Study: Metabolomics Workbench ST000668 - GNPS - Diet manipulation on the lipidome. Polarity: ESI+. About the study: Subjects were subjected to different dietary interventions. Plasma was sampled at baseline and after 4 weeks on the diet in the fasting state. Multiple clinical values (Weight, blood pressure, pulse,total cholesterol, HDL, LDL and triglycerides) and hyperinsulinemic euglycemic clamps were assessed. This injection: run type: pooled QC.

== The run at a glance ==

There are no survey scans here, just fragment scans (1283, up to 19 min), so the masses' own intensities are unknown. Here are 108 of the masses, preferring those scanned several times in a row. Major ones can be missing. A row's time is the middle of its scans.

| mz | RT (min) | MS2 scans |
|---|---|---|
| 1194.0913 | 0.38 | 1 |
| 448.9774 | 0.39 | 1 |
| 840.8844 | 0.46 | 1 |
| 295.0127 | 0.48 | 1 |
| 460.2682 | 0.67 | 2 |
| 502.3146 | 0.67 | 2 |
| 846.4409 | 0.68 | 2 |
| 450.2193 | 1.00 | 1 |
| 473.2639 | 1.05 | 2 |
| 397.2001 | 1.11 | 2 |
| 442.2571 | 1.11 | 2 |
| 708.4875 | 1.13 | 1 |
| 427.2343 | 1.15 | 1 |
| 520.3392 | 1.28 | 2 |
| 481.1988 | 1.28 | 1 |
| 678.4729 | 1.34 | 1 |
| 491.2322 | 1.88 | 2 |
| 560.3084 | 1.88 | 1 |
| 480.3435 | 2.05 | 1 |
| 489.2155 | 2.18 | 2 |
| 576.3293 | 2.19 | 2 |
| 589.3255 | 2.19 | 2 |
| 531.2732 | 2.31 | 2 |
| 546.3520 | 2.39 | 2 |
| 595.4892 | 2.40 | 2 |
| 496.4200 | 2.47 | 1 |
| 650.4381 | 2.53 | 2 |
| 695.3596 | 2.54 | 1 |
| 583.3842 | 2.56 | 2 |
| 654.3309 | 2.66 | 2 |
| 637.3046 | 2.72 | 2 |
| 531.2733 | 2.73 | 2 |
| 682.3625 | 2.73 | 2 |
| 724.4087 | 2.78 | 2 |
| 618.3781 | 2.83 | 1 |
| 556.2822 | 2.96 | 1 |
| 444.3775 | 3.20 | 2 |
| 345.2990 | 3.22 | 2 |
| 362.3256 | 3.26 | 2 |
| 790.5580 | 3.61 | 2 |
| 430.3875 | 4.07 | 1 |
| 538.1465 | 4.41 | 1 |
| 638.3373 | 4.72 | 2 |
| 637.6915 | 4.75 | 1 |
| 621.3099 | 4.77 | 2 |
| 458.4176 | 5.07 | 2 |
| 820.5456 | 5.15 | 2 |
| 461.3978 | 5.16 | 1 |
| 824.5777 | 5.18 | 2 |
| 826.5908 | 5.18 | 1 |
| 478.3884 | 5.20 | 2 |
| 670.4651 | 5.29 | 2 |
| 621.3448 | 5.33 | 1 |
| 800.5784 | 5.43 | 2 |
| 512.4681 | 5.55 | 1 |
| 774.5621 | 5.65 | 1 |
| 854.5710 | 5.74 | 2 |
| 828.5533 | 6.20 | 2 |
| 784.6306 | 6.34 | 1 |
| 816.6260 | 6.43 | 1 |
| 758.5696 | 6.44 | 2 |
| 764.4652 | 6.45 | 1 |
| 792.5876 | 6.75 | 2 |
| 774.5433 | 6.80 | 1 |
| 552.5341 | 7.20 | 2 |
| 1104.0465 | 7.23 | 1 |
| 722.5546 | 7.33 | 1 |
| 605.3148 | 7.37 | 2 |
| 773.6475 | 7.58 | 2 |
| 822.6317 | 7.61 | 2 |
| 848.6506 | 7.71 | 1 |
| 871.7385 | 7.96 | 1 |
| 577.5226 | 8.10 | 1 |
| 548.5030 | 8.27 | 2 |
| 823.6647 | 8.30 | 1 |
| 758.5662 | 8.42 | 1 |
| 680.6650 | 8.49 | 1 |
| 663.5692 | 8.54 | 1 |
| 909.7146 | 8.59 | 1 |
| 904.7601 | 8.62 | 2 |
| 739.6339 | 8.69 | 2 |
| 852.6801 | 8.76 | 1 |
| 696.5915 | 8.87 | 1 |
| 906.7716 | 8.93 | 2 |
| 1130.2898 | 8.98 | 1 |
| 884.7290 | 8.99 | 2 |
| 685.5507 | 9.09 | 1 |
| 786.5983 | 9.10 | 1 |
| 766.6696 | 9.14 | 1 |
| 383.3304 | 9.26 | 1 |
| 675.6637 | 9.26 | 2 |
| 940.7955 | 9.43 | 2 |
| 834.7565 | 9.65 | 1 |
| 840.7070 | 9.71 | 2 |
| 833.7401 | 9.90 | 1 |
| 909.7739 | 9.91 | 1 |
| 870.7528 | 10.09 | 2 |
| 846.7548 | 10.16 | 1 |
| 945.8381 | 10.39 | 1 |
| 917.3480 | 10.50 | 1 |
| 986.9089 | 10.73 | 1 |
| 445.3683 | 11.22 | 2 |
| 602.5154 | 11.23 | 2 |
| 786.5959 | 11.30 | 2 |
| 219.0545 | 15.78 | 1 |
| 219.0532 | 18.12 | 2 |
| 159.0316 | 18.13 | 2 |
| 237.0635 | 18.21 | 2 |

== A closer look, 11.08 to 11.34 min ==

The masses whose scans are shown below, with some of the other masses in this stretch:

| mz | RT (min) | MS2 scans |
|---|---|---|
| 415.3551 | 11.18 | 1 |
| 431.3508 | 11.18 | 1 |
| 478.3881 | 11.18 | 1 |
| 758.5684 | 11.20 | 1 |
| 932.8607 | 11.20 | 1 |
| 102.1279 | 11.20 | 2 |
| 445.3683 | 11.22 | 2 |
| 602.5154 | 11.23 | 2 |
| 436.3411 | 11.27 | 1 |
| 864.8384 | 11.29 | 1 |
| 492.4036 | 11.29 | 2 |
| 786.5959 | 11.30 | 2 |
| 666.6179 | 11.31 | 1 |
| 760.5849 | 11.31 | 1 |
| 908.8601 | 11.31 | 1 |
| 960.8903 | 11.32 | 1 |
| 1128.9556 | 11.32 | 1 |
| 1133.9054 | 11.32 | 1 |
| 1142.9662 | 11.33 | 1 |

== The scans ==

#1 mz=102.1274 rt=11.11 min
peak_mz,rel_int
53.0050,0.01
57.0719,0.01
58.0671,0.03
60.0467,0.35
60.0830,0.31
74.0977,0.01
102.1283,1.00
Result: Ion formula probably C6H16N+.

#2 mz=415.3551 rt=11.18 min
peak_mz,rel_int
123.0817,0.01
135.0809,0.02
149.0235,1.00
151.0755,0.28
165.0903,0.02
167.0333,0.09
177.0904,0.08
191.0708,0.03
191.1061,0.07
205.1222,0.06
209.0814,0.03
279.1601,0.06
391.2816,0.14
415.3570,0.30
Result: Ion formula C28H47O2+; adduct and structure open. This scan alone may not settle the call. Some main peaks are unassigned, so the spectrum may be mixed.

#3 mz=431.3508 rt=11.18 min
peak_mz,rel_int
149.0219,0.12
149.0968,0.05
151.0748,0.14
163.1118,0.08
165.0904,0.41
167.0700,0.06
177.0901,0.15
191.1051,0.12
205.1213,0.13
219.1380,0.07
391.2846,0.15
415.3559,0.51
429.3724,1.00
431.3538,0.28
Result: Ion formula probably C28H47O3+. This scan alone may not settle the call.

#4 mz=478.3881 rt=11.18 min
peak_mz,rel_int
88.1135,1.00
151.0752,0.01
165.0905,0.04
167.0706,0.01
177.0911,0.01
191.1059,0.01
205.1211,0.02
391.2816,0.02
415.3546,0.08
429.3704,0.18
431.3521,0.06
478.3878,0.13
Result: Ion formula probably C29H52NO4+.

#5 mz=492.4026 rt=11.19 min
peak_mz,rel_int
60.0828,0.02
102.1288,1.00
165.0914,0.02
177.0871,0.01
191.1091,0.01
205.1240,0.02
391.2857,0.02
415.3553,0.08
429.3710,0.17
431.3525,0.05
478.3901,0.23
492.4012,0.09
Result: Candidate ion formulas, none certain: C30H54NO4+ 0.65. The first would be C30H53NO4 as [M+H]+. If C30H54NO4+: peaks explained: 478.3901 C29H52NO4+, 431.3525 C28H47O3+, 429.3710 C29H49O2+, 415.3553 C28H47O2+, 102.1288 C6H16N+. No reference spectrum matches.

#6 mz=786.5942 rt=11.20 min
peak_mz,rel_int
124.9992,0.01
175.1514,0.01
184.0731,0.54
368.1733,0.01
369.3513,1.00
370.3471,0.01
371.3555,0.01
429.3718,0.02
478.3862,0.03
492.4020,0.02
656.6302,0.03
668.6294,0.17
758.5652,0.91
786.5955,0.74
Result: Ion formula probably C44H85NO8P+. This scan alone may not settle the call.
Peak formulas, by exact mass: 786.5955: precursor | 758.5652: C42H81NO8P+ (loss of C2H4) | 369.3513: C27H45+ | 184.0731: C5H15NO4P+

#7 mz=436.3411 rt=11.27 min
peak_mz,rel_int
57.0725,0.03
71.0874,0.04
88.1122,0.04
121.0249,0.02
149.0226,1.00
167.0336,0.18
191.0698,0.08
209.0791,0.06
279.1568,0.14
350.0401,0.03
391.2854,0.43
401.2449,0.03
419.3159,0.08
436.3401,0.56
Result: C26H46NO4+; most likely C26H42O4 as [M+NH4]+. No structure assigned. This scan alone may not settle the call.
Peak formulas, by exact mass: 436.3401: precursor | 419.3159: C26H43O4+ (loss of NH3) | 391.2854: C24H39O4+ (loss of C2H7N) | 191.0698: C11H11O3+ | 167.0336: C8H7O4+ | 149.0226: C8H5O3+

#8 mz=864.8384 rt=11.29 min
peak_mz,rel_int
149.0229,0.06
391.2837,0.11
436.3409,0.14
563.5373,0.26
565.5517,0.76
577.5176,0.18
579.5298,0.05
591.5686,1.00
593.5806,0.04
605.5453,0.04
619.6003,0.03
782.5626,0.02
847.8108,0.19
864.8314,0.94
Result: Ion formula probably C55H110NO5+.
Peak formulas, by exact mass: 864.8314: precursor | 847.8108: C55H107O5+ (loss of NH3) | 591.5686: C39H75O3+ | 565.5517: C37H73O3+ | 563.5373: C37H71O3+

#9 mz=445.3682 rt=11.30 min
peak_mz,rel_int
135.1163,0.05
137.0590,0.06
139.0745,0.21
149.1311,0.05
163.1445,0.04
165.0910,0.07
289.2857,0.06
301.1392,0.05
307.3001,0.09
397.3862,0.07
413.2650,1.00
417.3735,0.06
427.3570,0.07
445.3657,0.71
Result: Ion formula probably C29H49O3+. Some main peaks are unassigned, so the spectrum may be mixed.

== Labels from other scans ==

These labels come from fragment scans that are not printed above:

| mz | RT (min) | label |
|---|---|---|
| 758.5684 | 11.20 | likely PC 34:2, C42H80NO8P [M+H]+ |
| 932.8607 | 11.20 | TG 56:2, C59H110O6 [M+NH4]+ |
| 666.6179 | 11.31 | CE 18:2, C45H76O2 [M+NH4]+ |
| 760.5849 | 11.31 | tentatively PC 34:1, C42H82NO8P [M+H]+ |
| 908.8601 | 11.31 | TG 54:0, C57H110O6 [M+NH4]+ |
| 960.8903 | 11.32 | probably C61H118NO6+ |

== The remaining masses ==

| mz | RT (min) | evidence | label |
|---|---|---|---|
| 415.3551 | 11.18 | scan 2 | probably C28H47O2+ (the spectrum may be mixed) |
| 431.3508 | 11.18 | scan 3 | tentatively C28H47O3+ |
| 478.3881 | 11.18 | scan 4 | tentatively C29H52NO4+ |
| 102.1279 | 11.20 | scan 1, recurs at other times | tentatively C6H16N+ (perhaps background, or a peak's tail) |
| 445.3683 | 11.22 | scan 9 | tentatively C29H49O3+ (the spectrum may be mixed) |
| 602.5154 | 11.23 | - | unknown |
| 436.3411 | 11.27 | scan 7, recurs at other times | probably C26H42O4 [M+NH4]+ (perhaps background, or a peak's tail) |
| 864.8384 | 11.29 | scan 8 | tentatively C55H110NO5+ |
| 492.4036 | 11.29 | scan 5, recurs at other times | unknown (perhaps background, or a peak's tail) |
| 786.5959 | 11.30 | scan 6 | tentatively C44H85NO8P+ |
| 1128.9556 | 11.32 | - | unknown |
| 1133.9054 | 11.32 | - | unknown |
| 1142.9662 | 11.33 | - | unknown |